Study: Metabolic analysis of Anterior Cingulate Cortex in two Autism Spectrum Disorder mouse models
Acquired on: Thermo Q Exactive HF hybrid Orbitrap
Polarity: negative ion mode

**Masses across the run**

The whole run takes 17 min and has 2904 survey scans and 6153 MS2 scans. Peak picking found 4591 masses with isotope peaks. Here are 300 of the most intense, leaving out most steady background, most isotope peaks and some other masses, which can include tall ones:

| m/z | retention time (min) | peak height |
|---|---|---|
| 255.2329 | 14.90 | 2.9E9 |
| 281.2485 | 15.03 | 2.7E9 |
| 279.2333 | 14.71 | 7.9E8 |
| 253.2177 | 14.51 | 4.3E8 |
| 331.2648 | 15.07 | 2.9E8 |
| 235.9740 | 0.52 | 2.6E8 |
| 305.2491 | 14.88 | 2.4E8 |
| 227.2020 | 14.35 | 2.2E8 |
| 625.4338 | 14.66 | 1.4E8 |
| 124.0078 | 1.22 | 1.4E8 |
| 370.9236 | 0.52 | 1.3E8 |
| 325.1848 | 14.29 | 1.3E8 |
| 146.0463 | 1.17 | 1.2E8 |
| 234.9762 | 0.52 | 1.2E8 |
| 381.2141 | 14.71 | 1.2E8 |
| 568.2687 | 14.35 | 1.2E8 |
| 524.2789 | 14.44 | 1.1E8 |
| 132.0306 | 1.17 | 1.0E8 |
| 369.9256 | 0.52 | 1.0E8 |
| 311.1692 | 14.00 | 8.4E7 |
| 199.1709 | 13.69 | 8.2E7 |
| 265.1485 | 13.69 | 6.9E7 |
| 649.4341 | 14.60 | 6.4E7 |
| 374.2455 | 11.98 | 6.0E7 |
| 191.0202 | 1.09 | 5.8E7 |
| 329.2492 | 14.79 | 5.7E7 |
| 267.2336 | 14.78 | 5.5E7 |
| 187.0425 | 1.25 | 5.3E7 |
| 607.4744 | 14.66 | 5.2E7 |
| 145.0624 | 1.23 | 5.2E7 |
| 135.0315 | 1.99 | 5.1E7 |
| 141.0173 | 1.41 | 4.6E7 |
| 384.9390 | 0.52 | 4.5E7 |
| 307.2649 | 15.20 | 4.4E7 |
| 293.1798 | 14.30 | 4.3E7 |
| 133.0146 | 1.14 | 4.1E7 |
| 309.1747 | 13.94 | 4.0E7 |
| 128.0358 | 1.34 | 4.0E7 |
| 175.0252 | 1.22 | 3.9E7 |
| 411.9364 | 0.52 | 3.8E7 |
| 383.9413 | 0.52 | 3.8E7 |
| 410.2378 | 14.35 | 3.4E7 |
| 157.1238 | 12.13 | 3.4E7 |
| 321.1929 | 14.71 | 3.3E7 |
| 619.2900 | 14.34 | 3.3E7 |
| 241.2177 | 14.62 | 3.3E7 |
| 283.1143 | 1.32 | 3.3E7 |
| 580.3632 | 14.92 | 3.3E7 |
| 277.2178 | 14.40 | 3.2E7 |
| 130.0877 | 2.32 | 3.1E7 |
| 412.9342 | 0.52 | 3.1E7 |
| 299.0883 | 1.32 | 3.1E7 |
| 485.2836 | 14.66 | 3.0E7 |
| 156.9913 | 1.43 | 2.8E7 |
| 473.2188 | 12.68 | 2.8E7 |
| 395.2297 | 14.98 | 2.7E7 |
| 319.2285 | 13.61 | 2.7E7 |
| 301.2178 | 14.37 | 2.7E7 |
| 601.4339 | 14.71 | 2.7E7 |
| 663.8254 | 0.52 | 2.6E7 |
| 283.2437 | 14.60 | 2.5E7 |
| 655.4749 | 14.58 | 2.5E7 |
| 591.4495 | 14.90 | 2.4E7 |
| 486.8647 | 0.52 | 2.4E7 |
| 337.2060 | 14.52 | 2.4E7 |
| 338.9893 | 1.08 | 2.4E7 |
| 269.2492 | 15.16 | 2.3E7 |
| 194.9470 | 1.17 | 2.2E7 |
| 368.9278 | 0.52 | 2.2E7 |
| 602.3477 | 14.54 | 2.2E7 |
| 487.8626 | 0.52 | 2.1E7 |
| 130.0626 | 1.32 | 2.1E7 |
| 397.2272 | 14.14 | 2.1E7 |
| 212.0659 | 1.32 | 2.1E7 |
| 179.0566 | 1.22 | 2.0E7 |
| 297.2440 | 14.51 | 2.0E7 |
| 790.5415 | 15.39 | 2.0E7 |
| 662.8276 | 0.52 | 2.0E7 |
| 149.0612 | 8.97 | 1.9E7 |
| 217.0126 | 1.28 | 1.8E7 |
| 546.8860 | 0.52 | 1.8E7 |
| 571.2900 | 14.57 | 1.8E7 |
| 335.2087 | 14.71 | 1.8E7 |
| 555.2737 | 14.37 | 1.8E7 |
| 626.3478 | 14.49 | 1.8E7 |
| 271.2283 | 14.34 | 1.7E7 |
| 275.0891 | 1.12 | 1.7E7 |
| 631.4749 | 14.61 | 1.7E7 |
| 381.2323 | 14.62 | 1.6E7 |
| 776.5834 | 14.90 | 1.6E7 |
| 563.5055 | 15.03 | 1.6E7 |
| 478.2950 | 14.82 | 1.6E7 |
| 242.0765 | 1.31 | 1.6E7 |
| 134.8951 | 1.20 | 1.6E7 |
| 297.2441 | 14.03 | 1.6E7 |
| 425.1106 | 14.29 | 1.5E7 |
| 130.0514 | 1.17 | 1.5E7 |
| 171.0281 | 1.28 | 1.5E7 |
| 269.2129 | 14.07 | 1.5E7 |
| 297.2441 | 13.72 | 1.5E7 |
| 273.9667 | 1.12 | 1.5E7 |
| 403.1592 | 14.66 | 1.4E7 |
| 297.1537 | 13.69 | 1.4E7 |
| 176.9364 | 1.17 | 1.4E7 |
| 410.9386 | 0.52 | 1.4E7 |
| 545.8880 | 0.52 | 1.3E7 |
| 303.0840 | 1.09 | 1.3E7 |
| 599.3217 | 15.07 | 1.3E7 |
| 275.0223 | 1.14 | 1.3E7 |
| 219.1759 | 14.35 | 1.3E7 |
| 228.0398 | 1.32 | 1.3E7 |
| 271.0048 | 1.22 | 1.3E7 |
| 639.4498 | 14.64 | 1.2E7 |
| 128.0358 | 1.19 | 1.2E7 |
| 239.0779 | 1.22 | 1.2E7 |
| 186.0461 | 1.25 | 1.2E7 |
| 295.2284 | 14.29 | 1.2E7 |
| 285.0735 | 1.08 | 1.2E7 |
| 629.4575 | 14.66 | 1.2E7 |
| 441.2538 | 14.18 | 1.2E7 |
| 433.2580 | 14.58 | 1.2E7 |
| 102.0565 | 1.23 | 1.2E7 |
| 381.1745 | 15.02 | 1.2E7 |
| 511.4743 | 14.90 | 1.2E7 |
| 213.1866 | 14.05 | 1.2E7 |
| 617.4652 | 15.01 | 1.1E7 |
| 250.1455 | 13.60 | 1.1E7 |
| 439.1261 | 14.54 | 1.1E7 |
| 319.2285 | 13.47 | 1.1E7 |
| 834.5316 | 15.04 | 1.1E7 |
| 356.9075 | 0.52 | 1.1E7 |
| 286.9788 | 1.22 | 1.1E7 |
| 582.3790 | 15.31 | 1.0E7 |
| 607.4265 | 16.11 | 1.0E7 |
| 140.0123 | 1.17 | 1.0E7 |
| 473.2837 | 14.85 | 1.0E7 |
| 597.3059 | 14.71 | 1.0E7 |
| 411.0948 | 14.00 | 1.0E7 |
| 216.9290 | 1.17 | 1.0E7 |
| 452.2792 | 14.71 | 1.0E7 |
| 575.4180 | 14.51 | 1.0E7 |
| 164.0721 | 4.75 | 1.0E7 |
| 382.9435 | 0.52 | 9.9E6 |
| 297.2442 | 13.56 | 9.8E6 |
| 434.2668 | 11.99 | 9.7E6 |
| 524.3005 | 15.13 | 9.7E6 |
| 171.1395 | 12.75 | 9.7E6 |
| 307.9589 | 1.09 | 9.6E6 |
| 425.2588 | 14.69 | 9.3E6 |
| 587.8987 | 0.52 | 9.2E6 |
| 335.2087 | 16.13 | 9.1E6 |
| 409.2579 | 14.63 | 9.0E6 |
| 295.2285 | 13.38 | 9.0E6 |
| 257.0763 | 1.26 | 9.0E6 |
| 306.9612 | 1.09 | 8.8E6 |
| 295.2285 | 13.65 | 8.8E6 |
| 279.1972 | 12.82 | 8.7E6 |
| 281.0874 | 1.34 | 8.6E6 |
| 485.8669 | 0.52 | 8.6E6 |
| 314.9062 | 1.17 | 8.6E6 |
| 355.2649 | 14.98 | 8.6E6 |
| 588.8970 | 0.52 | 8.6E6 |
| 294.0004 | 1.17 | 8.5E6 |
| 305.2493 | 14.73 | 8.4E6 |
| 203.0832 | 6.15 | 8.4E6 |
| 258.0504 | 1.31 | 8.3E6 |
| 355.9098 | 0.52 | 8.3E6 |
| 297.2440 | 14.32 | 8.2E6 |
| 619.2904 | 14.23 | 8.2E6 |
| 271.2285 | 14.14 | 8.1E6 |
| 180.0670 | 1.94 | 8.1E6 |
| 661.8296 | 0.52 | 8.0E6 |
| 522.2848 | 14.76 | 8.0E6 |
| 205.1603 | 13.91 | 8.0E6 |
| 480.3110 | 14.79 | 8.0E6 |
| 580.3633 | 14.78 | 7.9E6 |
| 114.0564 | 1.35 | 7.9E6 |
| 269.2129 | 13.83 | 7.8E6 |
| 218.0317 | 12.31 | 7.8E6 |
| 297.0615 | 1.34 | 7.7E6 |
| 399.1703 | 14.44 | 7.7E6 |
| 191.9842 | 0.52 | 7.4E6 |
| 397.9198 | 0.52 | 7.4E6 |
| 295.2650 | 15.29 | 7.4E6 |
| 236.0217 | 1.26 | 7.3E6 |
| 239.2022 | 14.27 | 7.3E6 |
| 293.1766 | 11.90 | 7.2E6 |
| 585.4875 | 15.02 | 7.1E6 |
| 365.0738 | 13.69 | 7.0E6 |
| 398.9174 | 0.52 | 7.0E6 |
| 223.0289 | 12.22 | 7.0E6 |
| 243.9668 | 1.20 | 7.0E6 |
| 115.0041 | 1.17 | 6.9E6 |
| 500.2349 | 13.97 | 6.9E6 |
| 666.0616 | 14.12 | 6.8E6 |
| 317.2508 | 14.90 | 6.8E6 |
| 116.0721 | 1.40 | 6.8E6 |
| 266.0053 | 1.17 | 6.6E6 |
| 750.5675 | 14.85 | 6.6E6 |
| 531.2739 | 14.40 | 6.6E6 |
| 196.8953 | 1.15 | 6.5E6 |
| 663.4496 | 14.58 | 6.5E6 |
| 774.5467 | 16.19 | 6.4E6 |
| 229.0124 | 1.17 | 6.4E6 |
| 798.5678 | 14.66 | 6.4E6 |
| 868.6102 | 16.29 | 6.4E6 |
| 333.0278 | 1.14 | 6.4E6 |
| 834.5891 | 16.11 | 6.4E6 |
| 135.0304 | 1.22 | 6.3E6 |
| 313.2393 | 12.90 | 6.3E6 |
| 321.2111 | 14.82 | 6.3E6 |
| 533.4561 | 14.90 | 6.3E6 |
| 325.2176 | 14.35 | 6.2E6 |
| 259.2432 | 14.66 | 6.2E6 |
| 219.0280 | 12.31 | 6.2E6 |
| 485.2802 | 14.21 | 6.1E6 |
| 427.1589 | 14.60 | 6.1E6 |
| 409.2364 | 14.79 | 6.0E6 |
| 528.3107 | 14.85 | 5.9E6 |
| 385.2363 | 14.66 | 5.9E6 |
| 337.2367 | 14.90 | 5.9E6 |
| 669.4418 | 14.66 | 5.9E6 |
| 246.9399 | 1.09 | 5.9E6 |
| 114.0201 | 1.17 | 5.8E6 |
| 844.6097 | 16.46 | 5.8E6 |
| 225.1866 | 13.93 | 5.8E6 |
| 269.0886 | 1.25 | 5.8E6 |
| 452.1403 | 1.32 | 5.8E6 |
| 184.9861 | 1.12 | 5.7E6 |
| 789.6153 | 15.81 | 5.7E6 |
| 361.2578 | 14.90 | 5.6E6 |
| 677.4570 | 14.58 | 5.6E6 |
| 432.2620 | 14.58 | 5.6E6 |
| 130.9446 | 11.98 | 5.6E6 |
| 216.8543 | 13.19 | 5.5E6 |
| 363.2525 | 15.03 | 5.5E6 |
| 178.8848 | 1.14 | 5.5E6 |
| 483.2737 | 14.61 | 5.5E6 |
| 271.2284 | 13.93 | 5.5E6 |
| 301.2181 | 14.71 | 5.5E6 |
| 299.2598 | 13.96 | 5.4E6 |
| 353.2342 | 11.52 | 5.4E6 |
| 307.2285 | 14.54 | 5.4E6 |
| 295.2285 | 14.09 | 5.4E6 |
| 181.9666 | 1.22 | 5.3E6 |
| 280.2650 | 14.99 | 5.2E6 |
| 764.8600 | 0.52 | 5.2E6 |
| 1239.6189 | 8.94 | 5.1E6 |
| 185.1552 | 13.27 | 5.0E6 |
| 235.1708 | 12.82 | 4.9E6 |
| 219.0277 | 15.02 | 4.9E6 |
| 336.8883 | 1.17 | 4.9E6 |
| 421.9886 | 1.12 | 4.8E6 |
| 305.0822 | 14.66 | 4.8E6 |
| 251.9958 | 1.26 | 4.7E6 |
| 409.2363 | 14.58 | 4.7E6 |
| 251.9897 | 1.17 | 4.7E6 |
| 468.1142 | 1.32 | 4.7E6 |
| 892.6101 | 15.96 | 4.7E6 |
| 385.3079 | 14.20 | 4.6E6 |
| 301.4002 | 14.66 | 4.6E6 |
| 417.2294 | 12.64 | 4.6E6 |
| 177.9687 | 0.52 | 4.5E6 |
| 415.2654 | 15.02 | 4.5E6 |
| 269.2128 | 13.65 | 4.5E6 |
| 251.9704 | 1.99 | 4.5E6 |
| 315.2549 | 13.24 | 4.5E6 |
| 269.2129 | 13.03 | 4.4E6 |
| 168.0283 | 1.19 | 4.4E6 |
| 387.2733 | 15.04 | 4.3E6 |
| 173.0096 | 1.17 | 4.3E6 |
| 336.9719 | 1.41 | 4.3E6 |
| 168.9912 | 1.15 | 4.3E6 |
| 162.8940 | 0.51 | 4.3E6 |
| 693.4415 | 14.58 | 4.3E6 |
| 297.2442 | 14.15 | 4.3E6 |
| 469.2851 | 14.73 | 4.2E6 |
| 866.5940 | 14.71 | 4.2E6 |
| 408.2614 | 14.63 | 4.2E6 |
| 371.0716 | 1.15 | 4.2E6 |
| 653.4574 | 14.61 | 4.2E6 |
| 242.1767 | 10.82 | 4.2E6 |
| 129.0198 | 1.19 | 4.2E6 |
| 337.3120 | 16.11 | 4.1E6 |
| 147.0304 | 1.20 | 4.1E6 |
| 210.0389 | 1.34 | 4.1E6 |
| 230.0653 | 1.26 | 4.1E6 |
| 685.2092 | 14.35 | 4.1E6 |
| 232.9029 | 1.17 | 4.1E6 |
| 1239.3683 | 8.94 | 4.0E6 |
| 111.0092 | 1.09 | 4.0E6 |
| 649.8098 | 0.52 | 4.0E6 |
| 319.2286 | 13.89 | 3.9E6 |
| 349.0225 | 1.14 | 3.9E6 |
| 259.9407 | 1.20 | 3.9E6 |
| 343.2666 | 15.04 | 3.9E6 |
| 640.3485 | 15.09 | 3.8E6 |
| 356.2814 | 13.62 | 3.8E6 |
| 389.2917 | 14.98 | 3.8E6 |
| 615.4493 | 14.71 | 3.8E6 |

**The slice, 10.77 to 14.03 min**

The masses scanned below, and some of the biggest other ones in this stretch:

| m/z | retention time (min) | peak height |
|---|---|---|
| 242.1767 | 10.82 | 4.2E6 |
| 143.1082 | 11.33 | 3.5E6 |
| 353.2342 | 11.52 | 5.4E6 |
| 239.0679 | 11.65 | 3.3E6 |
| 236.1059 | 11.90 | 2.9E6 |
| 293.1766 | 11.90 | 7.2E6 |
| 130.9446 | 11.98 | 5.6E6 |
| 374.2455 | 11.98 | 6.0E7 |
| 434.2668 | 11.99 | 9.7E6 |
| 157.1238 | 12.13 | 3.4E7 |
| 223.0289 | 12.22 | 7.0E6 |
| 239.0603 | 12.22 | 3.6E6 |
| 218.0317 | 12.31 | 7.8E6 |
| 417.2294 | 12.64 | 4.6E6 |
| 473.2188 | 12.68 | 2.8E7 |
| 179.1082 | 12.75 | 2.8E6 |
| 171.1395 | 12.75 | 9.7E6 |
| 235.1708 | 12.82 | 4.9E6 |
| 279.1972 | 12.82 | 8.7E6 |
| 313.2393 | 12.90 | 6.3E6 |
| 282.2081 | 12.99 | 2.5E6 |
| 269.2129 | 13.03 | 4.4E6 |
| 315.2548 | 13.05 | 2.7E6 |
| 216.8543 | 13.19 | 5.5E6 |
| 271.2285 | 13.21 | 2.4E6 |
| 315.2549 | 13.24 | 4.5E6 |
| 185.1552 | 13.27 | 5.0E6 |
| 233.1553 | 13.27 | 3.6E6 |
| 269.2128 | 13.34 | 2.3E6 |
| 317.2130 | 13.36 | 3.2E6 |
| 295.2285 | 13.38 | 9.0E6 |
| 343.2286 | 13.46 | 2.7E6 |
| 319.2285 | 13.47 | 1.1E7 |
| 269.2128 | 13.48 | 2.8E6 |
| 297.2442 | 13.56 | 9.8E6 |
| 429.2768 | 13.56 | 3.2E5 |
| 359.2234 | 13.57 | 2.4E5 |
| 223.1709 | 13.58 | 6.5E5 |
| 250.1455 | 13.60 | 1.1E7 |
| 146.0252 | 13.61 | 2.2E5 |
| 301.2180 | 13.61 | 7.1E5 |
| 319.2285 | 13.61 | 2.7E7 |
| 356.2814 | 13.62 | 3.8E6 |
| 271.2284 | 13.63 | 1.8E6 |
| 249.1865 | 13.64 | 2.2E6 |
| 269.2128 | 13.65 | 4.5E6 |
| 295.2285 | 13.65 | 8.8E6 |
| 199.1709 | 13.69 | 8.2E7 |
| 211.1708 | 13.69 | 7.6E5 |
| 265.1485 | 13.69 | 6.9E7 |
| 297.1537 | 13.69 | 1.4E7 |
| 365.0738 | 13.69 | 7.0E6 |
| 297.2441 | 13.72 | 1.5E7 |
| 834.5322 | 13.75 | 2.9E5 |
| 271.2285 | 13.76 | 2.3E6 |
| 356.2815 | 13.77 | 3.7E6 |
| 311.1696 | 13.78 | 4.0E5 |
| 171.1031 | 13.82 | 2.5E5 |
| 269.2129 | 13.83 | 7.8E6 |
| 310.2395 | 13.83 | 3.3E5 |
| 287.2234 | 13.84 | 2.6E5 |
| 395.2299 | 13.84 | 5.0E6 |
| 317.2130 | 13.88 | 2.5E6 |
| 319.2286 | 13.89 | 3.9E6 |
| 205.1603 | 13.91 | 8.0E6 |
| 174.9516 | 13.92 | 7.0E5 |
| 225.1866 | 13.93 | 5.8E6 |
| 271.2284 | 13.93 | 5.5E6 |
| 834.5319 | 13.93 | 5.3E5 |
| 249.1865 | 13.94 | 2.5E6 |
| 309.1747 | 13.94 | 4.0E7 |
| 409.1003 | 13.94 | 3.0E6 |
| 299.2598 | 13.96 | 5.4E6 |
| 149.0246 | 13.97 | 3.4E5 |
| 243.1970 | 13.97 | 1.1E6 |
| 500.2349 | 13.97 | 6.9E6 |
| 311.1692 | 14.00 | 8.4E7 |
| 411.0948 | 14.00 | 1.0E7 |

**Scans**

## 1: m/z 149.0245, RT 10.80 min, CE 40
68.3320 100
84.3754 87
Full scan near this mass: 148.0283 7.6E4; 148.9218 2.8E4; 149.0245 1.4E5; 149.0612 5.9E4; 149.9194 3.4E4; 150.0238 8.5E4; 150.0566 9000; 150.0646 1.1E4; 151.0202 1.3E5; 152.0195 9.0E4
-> Ion formula probably C8H5O3-. A better scan would help confirm this. Some main peaks are unassigned, so the spectrum may be mixed.

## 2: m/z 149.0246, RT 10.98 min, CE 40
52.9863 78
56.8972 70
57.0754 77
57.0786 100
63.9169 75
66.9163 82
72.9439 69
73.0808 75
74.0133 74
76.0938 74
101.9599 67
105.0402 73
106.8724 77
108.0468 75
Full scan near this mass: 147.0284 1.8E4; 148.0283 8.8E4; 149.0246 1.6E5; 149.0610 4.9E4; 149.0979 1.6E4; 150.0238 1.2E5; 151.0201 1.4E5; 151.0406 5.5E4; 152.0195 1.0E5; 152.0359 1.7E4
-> Ion formula probably C8H5O3-. A better scan would help confirm this. Some main peaks are unassigned, so the spectrum may be mixed.

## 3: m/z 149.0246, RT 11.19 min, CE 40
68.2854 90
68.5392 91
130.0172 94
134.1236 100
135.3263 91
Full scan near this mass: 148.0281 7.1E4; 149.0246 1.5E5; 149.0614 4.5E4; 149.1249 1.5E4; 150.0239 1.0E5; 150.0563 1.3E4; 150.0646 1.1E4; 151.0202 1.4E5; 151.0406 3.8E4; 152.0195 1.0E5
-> Ion formula probably C8H5O3-. A better scan would help confirm this. Some main peaks are unassigned, so the spectrum may be mixed.

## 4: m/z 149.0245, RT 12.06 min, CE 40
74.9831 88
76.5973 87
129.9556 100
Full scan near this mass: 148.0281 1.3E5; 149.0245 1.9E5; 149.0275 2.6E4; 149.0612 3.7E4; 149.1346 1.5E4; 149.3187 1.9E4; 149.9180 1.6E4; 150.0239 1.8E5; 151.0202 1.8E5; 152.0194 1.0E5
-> Ion formula probably C8H5O3-. A better scan would help confirm this. Some main peaks are unassigned, so the spectrum may be mixed.

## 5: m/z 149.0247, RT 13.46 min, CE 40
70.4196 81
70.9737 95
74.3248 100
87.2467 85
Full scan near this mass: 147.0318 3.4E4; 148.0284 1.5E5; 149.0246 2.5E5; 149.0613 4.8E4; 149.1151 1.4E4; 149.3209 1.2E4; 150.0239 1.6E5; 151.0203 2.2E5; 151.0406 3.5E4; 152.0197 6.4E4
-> The ion is C8H5O3-. A better scan would help confirm this. Some main peaks are unassigned, so the spectrum may be mixed.

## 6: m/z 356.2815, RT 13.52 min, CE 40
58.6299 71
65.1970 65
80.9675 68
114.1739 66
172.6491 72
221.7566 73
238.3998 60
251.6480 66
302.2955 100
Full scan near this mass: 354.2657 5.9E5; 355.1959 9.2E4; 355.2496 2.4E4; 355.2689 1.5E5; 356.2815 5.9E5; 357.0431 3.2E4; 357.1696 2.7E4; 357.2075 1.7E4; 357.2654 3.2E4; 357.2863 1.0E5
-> Ion formula probably C20H38NO4-. A better scan would help confirm this. Some main peaks are unassigned, so the spectrum may be mixed.

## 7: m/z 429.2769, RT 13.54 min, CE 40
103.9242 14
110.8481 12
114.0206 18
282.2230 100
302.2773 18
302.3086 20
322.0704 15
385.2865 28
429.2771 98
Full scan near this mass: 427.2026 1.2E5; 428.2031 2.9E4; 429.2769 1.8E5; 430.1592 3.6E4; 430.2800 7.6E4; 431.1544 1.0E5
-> Precursor loses CO2 to 385.2865. Ion formula probably C25H37N2O4-. A better scan would help confirm this.

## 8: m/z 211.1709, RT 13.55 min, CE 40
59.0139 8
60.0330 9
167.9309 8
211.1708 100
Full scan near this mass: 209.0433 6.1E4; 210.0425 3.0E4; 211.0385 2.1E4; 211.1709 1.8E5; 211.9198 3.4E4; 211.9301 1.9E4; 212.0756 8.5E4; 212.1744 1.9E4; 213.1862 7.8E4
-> Ion formula probably C13H23O2-.

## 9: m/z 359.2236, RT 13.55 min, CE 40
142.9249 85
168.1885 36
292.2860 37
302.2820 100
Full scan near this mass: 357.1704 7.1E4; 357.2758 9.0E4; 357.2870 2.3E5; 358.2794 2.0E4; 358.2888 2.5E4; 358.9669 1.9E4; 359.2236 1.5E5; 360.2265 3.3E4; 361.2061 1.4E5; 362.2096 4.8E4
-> Ion formula probably C22H31O4-. Some main peaks are unassigned, so the spectrum may be mixed.

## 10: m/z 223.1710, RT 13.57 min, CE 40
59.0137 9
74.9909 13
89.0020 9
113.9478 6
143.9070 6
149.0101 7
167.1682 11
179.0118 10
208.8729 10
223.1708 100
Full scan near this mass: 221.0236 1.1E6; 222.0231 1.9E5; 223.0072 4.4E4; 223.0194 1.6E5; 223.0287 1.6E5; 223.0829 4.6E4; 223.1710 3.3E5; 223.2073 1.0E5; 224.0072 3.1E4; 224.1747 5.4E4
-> Ion formula probably C14H23O2-. A better scan would help confirm this. The spectrum may be mixed.

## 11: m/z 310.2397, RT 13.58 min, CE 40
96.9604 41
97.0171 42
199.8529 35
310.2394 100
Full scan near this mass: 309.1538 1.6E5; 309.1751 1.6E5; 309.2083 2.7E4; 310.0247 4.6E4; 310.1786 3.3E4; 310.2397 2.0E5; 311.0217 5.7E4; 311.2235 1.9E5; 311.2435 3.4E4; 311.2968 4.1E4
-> Ion formula probably C18H32NO3-. A better scan would help confirm this.

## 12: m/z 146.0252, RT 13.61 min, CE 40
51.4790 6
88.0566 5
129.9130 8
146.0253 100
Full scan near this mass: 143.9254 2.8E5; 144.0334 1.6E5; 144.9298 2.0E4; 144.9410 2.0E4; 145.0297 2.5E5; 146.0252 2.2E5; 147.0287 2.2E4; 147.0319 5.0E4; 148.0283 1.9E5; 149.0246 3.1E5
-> Ion formula probably C8H4NO2-. A better scan would help confirm this.

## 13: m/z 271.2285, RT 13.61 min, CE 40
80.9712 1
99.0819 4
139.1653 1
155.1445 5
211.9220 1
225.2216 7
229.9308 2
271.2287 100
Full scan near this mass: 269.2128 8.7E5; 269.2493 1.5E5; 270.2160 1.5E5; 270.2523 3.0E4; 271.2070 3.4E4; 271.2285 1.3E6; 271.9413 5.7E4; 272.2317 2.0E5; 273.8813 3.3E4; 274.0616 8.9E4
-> The ion is C16H31O3-. A better scan would help confirm this.

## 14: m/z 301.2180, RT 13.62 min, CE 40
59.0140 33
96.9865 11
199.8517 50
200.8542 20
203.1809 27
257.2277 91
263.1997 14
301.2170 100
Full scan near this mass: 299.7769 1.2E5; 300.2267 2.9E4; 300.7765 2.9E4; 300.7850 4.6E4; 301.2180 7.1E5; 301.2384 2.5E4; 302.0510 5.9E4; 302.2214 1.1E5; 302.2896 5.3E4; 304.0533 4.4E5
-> Precursor loses CO2 to 257.2277. Tentatively the lipid FA 20:5 (C20H30O2, [M-H]-).

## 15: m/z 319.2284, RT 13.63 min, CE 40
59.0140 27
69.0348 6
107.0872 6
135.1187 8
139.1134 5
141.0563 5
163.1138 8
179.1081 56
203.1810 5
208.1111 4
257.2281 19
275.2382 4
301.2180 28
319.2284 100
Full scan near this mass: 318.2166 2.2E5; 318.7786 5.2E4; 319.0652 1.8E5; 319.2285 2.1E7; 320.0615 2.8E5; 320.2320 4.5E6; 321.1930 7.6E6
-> FA 20:4;O, C20H32O3, [M-H]- (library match). Only the carbons, unsaturation and extra oxygens of the chain are known. Belongs to fatty acid.

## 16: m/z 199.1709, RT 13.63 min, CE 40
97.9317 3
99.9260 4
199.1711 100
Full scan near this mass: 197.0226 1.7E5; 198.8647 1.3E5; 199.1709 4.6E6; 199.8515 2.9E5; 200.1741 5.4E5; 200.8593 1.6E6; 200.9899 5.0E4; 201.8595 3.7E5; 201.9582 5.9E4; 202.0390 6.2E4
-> The ion is C12H23O2-.

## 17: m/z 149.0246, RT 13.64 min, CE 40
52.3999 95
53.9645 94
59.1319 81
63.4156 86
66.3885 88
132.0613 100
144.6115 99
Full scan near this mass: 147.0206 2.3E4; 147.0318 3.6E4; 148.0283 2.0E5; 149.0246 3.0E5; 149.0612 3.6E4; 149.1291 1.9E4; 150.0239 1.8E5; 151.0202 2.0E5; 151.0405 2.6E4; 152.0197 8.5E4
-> The ion is C8H5O3-. A better scan would help confirm this. Some main peaks are unassigned, so the spectrum may be mixed.

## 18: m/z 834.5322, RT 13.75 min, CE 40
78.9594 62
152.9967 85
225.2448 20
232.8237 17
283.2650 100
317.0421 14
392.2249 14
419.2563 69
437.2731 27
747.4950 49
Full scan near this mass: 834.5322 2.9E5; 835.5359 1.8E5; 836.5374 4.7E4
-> C46H77NO10P-; most likely C46H78NO10P as [M-H]-. No structure assigned. Likely class: Glycerophospholipids.

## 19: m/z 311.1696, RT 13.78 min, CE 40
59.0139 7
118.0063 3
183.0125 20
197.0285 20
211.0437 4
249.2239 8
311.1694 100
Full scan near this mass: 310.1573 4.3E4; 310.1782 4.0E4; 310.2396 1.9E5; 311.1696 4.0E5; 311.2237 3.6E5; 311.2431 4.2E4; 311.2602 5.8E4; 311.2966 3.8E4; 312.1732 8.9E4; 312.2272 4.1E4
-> C17H27O3S-; most likely C17H28O3S as [M-H]-. No structure assigned. Likely class: Benzene and substituted derivatives.
Chance of each structure for C17H28O3S [M-H]-:
  4-undecan-3-ylbenzenesulfonic acid, CCCCCCCCC(CC)c1ccc(S(=O)(=O)O)cc1 (5%)
  4-undecan-4-ylbenzenesulfonic acid, CCCCCCCC(CCC)c1ccc(S(=O)(=O)O)cc1 (in silico) (4%)
  C11-LAS, CCCCCCC(CCCC)c1ccc(S(=O)(=O)O)cc1 (3%)
  none of these (88%)

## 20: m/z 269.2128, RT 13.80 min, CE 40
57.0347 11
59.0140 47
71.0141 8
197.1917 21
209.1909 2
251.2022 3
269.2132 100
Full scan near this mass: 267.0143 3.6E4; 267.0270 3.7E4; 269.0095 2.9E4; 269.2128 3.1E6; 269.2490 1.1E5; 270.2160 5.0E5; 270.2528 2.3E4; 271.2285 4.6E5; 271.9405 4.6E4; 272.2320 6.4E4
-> The ion is C16H29O3-. Likely class: Fatty Acyls.

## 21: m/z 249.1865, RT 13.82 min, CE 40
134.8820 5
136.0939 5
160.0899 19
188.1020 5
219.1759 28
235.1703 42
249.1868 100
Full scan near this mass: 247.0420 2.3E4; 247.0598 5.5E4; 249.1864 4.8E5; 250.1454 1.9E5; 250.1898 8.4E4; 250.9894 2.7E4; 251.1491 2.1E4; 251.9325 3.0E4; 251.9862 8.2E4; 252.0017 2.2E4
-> C16H25O2-; most likely C16H26O2 as [M-H]-. No structure assigned. Likely class: Benzene and substituted derivatives.
Chance of each structure for C16H26O2 [M-H]-:
  2,6-ditert-butyl-4-(methoxymethyl)phenol, COCc1cc(C(C)(C)C)c(O)c(C(C)(C)C)c1 (24%)
  4-(methoxymethyl)-2,6-bis(2-methylpropyl)phenol, COCc1cc(CC(C)C)c(O)c(CC(C)C)c1 (6%)
  Cc1cc(C(C)(C)CC(C)(C)C)cc(CO)c1O (6%)
  2,6-di(butan-2-yl)-4-(methoxymethyl)phenol, CCC(C)c1cc(COC)cc(C(C)CC)c1O (4%)
  none of these (60%)

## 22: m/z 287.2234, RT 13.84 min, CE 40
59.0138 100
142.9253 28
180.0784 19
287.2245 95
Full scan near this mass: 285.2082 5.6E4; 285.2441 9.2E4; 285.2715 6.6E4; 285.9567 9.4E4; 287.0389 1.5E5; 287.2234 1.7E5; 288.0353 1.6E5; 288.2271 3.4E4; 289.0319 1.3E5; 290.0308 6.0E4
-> The ion is C16H31O4-.

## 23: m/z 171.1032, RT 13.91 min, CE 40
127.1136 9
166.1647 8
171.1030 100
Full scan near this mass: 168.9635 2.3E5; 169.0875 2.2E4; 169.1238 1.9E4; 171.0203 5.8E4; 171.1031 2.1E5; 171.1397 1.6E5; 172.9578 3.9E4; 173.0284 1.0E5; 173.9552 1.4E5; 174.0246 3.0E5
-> Precursor loses CO2 to 127.1136. The ion is C9H15O3-. A better scan would help confirm this. The spectrum may be mixed.

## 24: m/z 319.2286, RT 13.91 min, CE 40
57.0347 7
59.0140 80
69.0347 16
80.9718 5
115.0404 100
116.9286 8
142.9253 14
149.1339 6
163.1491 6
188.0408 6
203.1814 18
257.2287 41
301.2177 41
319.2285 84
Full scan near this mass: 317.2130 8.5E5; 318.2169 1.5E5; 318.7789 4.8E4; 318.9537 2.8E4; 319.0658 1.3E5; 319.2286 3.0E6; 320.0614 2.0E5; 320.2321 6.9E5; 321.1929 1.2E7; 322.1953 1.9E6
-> FA 20:4;O, C20H32O3, [M-H]- (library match). Only the carbons, unsaturation and extra oxygens of the chain are known. (fatty acid)

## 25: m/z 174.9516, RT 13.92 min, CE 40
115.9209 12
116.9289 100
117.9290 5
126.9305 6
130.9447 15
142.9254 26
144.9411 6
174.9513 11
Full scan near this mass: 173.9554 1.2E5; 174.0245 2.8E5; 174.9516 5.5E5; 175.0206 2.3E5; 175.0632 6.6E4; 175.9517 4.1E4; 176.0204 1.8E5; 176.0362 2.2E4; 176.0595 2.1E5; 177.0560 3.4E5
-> Likely inorganic or metal-containing ion.

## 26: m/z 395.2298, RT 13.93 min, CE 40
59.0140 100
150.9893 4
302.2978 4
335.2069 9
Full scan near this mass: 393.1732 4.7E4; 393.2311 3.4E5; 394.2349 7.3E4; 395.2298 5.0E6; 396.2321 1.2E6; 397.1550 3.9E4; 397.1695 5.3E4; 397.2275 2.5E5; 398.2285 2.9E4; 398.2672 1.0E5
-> Ranked ion formulas (unconfirmed): C18H35O9- 0.85. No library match.

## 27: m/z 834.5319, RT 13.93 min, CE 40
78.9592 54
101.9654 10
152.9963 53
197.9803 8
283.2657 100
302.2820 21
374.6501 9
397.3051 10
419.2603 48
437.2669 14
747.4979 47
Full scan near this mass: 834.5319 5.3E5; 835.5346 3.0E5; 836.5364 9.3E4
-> C46H77NO10P-; most likely C46H78NO10P as [M-H]-. No structure assigned. Likely class: Glycerophospholipids.

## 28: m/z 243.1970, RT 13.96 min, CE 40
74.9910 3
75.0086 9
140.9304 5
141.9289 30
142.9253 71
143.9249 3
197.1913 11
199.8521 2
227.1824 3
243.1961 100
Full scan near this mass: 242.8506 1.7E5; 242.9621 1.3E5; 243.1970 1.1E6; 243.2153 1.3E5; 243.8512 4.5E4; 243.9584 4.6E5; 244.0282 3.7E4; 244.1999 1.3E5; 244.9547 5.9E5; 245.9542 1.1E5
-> Precursor loses CH2O2 to 197.1913. The ion is C14H27O3-.

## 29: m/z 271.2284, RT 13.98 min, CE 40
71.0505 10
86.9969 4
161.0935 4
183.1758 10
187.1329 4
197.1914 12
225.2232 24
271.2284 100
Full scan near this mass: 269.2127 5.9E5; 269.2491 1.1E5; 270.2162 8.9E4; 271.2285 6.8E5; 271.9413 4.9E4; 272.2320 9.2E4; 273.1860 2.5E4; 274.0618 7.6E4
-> The ion is C16H31O3-. Likely class: Fatty Acyls.

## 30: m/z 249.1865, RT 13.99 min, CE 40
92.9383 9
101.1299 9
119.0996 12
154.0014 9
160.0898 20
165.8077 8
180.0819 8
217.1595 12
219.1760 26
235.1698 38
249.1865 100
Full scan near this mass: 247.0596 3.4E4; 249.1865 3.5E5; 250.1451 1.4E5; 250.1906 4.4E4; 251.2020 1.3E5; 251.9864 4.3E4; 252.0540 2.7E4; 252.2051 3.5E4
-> Precursor loses CH2O to 219.1760, CH4O to 217.1595. The ion is C16H25O2-. A better scan would help confirm this.

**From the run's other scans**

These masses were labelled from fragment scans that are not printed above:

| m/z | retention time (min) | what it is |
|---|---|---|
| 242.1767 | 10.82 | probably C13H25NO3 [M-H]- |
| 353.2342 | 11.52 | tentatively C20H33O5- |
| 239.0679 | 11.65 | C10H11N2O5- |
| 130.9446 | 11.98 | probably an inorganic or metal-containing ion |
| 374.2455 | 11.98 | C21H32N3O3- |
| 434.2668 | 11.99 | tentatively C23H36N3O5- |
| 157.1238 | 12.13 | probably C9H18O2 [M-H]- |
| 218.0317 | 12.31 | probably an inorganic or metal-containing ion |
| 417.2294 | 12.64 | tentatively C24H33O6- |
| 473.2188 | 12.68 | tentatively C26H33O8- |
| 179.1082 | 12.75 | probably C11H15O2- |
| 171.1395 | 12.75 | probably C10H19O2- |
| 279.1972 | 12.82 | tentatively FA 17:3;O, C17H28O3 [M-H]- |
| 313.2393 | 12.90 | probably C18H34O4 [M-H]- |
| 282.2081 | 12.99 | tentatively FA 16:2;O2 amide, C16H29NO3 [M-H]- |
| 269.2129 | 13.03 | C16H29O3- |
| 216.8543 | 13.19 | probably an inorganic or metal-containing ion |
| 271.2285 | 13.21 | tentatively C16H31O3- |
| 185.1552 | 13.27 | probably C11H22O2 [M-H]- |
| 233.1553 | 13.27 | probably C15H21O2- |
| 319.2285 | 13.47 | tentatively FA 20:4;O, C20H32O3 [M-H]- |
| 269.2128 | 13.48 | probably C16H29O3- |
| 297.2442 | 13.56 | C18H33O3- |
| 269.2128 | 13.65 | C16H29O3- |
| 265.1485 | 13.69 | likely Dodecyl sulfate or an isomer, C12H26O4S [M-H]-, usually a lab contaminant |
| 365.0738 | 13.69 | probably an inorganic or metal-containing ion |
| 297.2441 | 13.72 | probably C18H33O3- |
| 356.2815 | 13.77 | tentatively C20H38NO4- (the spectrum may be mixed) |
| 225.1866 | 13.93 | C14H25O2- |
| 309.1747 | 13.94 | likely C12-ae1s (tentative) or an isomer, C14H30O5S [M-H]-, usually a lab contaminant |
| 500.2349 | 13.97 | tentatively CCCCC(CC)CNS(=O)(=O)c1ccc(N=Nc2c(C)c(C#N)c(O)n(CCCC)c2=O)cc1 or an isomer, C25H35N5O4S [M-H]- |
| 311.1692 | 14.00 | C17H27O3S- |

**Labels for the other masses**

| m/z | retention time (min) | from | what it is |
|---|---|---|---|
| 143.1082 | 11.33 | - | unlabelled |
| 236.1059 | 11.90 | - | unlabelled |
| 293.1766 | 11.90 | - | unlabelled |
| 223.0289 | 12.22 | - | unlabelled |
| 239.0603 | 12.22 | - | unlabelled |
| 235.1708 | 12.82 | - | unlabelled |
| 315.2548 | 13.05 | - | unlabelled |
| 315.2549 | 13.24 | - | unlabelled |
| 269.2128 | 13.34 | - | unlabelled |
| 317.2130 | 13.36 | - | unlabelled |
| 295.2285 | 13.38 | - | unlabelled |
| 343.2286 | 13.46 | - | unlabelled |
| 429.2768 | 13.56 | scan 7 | tentatively C25H37N2O4- |
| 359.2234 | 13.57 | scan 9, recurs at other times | tentatively C22H31O4- (the spectrum may be mixed) (perhaps background, or a peak's tail) |
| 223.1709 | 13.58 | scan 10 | tentatively C14H23O2- (the spectrum may be mixed) |
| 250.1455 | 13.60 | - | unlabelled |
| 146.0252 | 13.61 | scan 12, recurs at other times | tentatively C8H4NO2- (perhaps background, or a peak's tail) |
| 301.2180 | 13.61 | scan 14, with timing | tentatively FA 20:5, C20H30O2 [M-H]-, though it may just be [M-H-H2O]- of the molecule that gives 319.2285 (putatively FA 20:4;O) |
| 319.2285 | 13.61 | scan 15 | putatively FA 20:4;O, C20H32O3 [M-H]- |
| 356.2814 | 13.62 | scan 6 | tentatively C20H38NO4- (the spectrum may be mixed) |
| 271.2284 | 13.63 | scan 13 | probably C16H31O3- |
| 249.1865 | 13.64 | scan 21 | probably C16H26O2 [M-H]- |
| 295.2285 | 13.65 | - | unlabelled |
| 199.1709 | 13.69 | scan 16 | probably C12H23O2- |
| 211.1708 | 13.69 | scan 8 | tentatively C13H23O2- |
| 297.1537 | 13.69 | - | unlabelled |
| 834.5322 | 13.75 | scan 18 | probably C46H78NO10P [M-H]- |
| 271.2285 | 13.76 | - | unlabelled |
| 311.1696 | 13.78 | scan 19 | probably C17H28O3S [M-H]- |
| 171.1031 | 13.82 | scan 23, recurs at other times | probably C9H15O3- (the spectrum may be mixed) (perhaps background, or a peak's tail) |
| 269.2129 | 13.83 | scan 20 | C16H29O3- |
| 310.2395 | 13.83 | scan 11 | tentatively C18H32NO3- |
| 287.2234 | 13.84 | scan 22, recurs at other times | C16H31O4- (perhaps background, or a peak's tail) |
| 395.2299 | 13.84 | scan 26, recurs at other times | unlabelled (perhaps background, or a peak's tail) |
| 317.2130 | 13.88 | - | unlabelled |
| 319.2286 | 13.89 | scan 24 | putatively FA 20:4;O, C20H32O3 [M-H]- |
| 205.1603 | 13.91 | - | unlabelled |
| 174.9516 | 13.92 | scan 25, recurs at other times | probably an inorganic or metal-containing ion (perhaps background, or a peak's tail) |
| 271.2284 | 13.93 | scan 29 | C16H31O3- |
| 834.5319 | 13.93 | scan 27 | probably C46H78NO10P [M-H]- |
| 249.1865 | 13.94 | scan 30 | probably C16H25O2- |
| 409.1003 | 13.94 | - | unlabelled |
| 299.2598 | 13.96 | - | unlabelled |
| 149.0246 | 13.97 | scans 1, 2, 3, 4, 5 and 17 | tentatively C8H5O3- (the spectrum may be mixed) |
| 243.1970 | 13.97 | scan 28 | probably C14H27O3- |
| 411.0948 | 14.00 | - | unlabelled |